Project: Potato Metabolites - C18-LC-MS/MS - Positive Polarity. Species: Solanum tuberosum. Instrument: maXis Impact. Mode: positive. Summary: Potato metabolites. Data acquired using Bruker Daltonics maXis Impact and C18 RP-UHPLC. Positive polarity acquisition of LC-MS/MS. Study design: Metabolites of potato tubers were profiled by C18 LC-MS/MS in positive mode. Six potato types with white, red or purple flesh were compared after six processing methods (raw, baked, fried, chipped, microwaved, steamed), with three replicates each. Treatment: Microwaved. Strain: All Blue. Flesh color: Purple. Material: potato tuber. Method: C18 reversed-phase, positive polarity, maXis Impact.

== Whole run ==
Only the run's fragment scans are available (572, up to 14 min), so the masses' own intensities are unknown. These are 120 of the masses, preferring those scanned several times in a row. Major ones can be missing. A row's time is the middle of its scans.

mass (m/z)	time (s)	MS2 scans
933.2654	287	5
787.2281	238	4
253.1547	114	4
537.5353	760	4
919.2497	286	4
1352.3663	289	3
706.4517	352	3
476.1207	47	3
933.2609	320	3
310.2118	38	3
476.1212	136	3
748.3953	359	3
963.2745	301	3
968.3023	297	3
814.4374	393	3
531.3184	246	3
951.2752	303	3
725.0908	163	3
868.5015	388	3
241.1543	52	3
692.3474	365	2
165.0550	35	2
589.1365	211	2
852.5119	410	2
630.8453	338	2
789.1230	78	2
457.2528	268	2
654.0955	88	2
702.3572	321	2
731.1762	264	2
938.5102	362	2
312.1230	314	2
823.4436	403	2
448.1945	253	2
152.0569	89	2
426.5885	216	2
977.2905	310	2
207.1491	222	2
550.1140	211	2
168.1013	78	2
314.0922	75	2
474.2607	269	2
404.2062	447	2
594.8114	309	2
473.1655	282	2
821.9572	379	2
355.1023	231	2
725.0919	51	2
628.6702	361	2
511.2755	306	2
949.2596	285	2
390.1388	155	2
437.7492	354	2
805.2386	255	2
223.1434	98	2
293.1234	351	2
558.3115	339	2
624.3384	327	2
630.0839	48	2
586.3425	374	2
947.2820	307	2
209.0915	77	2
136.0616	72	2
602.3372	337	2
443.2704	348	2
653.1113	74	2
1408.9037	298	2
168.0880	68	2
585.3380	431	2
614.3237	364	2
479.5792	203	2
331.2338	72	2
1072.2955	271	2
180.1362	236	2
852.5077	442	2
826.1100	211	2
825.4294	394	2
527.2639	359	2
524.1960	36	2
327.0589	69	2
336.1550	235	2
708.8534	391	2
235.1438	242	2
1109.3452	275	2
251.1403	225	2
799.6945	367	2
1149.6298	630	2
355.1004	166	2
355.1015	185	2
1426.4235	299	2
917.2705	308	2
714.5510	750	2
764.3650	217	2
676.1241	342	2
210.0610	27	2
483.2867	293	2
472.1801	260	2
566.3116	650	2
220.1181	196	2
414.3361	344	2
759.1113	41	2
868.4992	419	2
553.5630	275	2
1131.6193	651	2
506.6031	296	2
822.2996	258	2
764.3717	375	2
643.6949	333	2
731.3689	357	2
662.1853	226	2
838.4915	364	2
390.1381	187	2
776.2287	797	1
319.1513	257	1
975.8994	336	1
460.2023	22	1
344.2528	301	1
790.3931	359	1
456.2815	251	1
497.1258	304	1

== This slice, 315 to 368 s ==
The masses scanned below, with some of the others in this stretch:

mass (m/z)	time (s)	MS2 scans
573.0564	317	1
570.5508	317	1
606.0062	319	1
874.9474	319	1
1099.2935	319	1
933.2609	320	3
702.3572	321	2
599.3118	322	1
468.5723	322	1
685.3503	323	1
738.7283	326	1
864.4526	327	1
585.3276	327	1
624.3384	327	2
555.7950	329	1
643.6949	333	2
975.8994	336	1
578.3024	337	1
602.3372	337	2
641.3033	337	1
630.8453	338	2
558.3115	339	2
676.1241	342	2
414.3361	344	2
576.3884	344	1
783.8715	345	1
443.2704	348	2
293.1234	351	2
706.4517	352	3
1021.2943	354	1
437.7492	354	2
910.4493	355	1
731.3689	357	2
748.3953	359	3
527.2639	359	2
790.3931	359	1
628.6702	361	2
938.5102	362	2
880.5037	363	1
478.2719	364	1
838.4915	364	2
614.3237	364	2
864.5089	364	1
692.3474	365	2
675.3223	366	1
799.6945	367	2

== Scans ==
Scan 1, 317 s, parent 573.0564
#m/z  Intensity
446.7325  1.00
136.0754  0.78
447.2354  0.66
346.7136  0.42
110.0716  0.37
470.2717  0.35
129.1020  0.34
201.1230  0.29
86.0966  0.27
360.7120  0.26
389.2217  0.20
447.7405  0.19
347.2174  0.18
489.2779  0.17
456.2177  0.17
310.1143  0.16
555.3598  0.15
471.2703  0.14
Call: Low-mass fragments fit 86.0966 C5H12N+.

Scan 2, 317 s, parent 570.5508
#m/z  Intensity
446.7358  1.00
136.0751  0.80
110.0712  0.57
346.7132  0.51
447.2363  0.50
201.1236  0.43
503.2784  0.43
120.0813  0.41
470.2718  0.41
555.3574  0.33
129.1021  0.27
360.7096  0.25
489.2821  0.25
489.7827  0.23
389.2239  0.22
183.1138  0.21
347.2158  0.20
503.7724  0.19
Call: Low-mass fragments fit 120.0813 C8H10N+.

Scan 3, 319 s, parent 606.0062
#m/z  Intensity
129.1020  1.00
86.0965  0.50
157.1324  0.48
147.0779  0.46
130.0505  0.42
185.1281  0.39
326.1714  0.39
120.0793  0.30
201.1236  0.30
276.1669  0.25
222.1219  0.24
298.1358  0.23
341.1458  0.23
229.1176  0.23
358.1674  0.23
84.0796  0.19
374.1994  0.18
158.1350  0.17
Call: Low-mass fragments fit 86.0965 C5H12N+, 84.0796 C5H10N+.

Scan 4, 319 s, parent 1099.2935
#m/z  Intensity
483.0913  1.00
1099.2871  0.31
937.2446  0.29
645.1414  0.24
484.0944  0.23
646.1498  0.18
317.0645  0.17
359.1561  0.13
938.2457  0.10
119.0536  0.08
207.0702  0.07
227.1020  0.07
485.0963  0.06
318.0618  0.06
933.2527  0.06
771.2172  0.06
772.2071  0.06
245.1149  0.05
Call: Ion formula probably C49H56NaO27+. This ion alone may not settle the call.
Annotated peaks: 227.1020 C13H16NaO2+; 359.1561 C13H27O11+; 1099.2871 C49H56NaO27+ precursor

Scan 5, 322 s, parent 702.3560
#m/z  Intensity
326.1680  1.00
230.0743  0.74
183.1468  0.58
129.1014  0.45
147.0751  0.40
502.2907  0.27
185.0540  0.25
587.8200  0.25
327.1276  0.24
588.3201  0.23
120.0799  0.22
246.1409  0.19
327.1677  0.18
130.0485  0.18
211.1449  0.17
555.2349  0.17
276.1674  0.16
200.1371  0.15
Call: Low-mass fragments fit 147.0751 C5H11N2O3+.

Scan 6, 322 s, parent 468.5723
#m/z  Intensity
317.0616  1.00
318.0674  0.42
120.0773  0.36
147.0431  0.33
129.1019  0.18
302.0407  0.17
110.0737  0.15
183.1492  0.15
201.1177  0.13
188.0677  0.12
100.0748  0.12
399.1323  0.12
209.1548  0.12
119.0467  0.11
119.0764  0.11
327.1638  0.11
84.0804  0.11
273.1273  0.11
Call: Low-mass fragments fit 84.0804 C5H10N+.

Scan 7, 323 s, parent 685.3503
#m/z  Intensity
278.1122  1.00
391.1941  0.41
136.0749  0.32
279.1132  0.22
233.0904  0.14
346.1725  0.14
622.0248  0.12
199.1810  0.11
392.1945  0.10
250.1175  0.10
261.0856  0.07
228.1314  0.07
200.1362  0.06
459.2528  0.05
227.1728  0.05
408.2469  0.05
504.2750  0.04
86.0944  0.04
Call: Likely formula C34H48N6O9 ([M+H]+, ion C34H49N6O9+).
Annotated peaks: 136.0749 C8H10NO+; 199.1810 C11H23N2O+; 228.1314 C5H18N5O5+; 250.1175 C12H16N3O3+

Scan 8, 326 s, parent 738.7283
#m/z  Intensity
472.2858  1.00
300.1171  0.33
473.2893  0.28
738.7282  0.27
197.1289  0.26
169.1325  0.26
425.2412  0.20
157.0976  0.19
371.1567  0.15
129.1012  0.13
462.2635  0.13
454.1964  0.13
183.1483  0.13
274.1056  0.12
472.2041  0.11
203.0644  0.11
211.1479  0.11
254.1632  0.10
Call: Unassigned.

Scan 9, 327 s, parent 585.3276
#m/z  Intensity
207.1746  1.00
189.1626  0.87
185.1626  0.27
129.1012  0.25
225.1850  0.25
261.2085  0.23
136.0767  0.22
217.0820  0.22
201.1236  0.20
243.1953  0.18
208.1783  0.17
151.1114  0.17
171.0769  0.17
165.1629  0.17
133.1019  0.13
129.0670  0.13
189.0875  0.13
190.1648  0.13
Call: Low-mass fragments fit 133.1019 C10H13+.

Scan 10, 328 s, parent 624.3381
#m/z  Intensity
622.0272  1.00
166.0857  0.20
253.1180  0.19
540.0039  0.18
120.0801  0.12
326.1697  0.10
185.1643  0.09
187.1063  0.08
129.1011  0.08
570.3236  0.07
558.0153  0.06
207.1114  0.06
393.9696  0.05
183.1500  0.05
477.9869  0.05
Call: Ion formula probably C32H50NO11+. The call may need more than this one scan. Much of the strong signal is not assigned to this ion.

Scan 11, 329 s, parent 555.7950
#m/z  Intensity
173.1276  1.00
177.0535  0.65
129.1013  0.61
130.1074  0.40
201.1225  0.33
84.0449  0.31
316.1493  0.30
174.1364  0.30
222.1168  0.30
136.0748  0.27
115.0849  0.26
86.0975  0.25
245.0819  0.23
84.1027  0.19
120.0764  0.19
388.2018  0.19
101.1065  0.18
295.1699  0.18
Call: Low-mass fragments fit 101.1065 C5H13N2+, 86.0975 C5H12N+, 84.0449 C4H6NO+.

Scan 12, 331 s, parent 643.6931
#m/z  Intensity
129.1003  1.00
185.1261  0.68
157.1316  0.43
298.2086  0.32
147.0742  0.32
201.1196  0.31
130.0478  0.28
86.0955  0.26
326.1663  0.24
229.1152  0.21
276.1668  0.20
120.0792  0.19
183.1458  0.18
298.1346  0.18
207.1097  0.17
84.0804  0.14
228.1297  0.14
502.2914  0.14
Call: Low-mass fragments fit 86.0955 C5H12N+, 84.0804 C5H10N+.

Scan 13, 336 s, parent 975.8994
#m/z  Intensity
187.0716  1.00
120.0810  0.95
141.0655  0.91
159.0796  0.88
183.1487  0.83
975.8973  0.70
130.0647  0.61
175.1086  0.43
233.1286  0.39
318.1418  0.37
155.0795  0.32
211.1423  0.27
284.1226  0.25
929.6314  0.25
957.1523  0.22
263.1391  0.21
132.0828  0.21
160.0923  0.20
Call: Low-mass fragments fit 120.0810 C8H10N+.

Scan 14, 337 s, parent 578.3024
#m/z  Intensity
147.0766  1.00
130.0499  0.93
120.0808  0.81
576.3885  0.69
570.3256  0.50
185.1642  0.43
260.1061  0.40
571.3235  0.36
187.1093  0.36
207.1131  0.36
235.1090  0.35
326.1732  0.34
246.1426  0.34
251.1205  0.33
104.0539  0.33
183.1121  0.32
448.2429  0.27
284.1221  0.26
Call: Low-mass fragments fit 120.0808 C8H10N+.

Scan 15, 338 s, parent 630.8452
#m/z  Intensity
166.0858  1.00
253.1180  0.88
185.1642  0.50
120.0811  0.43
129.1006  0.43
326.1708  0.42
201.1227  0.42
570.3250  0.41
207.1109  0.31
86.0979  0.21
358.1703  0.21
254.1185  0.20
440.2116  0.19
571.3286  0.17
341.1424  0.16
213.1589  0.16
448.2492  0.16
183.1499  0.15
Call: Low-mass fragments fit 120.0811 C8H10N+, 86.0979 C5H12N+.

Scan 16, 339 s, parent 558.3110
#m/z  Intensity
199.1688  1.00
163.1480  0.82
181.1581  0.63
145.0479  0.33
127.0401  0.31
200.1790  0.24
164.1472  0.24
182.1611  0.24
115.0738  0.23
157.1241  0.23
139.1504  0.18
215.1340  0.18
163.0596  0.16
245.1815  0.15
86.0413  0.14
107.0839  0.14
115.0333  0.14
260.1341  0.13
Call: Likely formula C24H44O13 ([M+NH4]+, ion C24H48NO13+). This scan alone may not settle the call.
Annotated peaks: 107.0839 C8H11+; 115.0738 C6H11O2+; 127.0401 C6H7O3+; 145.0479 C6H9O4+; 163.0596 C6H11O5+; 163.1480 C12H19+; 181.1581 C12H21O+; 199.1688 C12H23O2+

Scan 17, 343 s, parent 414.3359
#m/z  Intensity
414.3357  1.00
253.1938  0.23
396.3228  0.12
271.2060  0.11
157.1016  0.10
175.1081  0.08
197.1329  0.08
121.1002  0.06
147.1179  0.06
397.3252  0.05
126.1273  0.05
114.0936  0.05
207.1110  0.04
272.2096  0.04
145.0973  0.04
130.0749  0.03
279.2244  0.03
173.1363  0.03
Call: [M+H]+ of C27H43NO2; a weak lead is Solasodine, CC1CCC2(NC1)OC1CC3C4CC=C5CC(O)CCC5(C)C4CCC3(C)C1C2C or something close to it.
Ranked candidates for C27H43NO2 [M+H]+: Solasodine, CC1CCC2(NC1)OC1CC3C4CC=C5CC(O)CCC5(C)C4CCC3(C)C1C2C, p=0.32; CC1CCC2(NC1)OC1CC3C4C=CC5CC(O)CCC5(C)C4CCC3(C)C1C2C, p=0.16; CC1CCNC2(C1)OC1CC3C4CC=C5CC(O)CCC5(C)C4CCC3(C)C1C2C, p=0.15; CC1CCC2(NC1)OC1CC3C4CC=C5CC(O)CCC5(C)C4CCC3C1(C)C2C, p=0.05; CC1CCC2(NC1)OC1CC3C4CCC5CC(O)=CCC5(C)C4CCC3(C)C1C2C, p=0.03; not listed, p=0.29
Annotated peaks: 121.1002 C9H13+; 126.1273 C8H16N+; 147.1179 C11H15+; 157.1016 C12H13+; 197.1329 C15H17+; 253.1938 C19H25+ (loss of C8H19NO2); 271.2060 C19H27O+ (loss of C8H17NO); 396.3228 C27H42NO+ (loss of H2O); 414.3357 C27H44NO2+ precursor

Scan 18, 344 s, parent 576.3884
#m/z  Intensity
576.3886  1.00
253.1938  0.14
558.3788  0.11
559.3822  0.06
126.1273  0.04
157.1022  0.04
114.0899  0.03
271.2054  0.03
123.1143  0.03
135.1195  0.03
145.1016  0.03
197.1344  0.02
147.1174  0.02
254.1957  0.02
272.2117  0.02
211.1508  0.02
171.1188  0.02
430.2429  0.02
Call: Ion formula probably C33H54NO7+.
Ranked candidates for C33H53NO7 [M+H]+: 3beta-{O-glucopyranosyloxy}-22alphaN-spirosol-5-ene, CC1CCC2(NC1)OC1CC3C4CC=C5CC(OC6OC(CO)C(O)C(O)C6O)CCC5(C)C4CCC3(C)C1C2C, p=0.50; not listed, p=0.50
Annotated peaks: 114.0899 C6H12NO+; 126.1273 C8H16N+; 145.1016 C11H13+; 147.1174 C11H15+; 157.1022 C12H13+; 197.1344 C15H17+; 253.1938 C19H25+; 271.2054 C19H27O+; 558.3788 C33H52NO6+ (loss of H2O); 576.3886 C33H54NO7+ precursor

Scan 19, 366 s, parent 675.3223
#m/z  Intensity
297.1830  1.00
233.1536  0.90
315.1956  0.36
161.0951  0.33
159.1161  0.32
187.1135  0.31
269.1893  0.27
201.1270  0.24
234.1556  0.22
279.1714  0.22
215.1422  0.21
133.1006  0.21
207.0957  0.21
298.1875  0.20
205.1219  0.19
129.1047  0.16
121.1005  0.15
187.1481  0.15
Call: Ion formula probably C32H51O15+.
Annotated peaks: 121.1005 C9H13+; 133.1006 C10H13+; 159.1161 C12H15+; 161.0951 C11H13O+; 187.1135 C13H15O+; 187.1481 C14H19+; 201.1270 C14H17O+; 205.1219 C13H17O2+; 215.1422 C15H19O+; 233.1536 C15H21O2+; 269.1893 C19H25O+; 279.1714 C20H23O+; 297.1830 C20H25O2+; 315.1956 C20H27O3+

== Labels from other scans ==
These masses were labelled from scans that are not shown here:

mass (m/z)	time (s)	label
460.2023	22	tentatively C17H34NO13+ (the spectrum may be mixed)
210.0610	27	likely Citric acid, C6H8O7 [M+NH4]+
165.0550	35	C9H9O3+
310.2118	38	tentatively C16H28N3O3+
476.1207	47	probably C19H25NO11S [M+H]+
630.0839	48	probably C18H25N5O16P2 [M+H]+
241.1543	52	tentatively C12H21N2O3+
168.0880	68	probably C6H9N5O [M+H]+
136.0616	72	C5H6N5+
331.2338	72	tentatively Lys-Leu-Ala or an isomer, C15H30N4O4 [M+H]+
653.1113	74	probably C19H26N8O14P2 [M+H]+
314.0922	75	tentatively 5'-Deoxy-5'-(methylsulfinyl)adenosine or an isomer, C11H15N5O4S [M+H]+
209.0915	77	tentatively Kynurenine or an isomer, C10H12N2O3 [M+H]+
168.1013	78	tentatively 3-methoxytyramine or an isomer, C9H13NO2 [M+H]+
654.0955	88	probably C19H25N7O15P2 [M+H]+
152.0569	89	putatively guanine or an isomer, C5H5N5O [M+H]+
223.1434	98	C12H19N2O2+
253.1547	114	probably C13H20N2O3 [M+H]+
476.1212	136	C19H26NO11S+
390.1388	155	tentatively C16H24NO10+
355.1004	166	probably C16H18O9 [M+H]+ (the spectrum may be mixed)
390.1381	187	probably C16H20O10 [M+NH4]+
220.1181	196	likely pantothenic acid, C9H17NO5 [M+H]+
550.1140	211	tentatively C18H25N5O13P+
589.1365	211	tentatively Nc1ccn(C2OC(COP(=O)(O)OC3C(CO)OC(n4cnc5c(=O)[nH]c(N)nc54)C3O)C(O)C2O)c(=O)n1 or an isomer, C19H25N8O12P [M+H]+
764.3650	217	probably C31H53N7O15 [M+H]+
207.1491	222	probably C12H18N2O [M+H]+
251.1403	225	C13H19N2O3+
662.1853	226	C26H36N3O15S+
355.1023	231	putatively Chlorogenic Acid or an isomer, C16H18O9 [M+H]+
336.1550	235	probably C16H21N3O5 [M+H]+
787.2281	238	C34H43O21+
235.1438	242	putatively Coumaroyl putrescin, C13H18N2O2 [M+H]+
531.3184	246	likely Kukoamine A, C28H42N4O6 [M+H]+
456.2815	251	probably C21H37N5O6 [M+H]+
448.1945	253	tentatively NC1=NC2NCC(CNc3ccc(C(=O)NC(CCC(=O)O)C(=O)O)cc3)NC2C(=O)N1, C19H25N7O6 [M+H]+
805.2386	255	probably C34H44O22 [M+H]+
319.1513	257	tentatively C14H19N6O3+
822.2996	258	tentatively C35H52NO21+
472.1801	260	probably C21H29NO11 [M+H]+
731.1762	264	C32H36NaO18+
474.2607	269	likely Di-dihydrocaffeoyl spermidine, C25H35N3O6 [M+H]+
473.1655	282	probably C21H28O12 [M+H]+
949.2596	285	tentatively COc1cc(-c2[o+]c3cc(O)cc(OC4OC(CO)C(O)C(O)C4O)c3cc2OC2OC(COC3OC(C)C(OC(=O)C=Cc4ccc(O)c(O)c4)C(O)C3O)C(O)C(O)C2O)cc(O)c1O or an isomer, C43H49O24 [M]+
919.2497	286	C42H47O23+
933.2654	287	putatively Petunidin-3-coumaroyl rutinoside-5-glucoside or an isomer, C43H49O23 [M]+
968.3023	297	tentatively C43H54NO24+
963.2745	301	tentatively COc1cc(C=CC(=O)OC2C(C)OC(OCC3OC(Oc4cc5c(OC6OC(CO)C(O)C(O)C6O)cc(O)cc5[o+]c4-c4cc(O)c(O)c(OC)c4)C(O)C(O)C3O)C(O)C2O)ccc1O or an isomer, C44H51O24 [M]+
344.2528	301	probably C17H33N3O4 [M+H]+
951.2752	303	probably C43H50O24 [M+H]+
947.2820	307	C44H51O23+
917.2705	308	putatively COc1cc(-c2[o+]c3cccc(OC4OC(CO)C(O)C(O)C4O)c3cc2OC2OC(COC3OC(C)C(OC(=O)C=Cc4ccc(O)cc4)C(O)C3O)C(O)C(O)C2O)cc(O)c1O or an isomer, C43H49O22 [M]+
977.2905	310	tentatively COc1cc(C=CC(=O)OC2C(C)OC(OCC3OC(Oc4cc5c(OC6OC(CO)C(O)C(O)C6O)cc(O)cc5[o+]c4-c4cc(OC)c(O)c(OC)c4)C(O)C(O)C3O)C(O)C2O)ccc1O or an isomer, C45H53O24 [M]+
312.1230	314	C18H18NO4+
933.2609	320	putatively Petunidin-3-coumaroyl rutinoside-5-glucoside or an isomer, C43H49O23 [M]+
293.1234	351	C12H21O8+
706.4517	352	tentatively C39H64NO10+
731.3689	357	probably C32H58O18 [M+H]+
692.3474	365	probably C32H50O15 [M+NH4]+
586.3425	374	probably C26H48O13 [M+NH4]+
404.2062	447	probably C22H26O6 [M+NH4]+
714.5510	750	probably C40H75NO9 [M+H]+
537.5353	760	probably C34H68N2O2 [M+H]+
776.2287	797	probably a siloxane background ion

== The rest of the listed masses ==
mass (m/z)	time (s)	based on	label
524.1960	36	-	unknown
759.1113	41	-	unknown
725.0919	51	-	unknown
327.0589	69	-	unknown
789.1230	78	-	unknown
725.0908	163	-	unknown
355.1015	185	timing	probably [M+H-H2O]+ of the molecule that gives 390.1381 (C16H20O10)
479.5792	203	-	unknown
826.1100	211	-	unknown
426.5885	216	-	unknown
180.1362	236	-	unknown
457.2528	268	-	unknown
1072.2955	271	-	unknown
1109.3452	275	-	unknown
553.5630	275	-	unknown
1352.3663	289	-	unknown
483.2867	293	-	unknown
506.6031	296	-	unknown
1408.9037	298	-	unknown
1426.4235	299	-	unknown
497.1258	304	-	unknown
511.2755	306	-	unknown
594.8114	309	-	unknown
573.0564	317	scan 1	unknown
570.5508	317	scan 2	unknown
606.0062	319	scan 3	unknown
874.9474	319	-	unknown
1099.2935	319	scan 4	tentatively C49H56NaO27+
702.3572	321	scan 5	unknown
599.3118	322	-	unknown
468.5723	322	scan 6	unknown
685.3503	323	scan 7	probably C34H48N6O9 [M+H]+
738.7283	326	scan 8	unknown
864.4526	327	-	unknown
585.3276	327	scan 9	unknown
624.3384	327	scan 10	tentatively C32H50NO11+ (the spectrum may be mixed)
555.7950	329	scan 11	unknown
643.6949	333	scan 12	unknown
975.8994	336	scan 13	unknown
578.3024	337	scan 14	unknown
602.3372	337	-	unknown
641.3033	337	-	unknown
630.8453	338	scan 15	unknown
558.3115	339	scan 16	probably C24H44O13 [M+NH4]+
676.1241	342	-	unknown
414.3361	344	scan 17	tentatively Solasodine or an isomer, C27H43NO2 [M+H]+
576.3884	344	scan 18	tentatively C33H54NO7+
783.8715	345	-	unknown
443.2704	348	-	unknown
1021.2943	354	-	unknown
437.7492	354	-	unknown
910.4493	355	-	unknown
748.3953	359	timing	probably [M+NH4]+ of the molecule that gives 731.3689 (C32H58O18)
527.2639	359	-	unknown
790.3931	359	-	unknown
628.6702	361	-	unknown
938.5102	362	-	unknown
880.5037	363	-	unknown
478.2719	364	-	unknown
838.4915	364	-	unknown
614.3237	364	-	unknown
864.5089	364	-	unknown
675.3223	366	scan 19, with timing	probably [M+H]+ of the molecule that gives 692.3474 (C32H50O15)
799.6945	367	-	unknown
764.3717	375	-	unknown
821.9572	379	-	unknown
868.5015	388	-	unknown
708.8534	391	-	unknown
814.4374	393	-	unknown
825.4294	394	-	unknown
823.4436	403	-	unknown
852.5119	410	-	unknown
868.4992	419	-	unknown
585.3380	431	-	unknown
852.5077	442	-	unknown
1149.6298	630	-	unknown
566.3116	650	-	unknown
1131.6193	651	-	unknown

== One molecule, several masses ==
- At 187 s, 2 masses probably come from one molecule, C16H20O10: 390.1381 [M+NH4]+ and 355.1015 [M+H-H2O]+.
- At 357 s, 2 masses probably come from one molecule, C32H58O18: 731.3689 [M+H]+ and 748.3953 [M+NH4]+.
- At 365 s, 2 masses probably come from one molecule, C32H50O15: 692.3474 [M+NH4]+ and 675.3223 [M+H]+.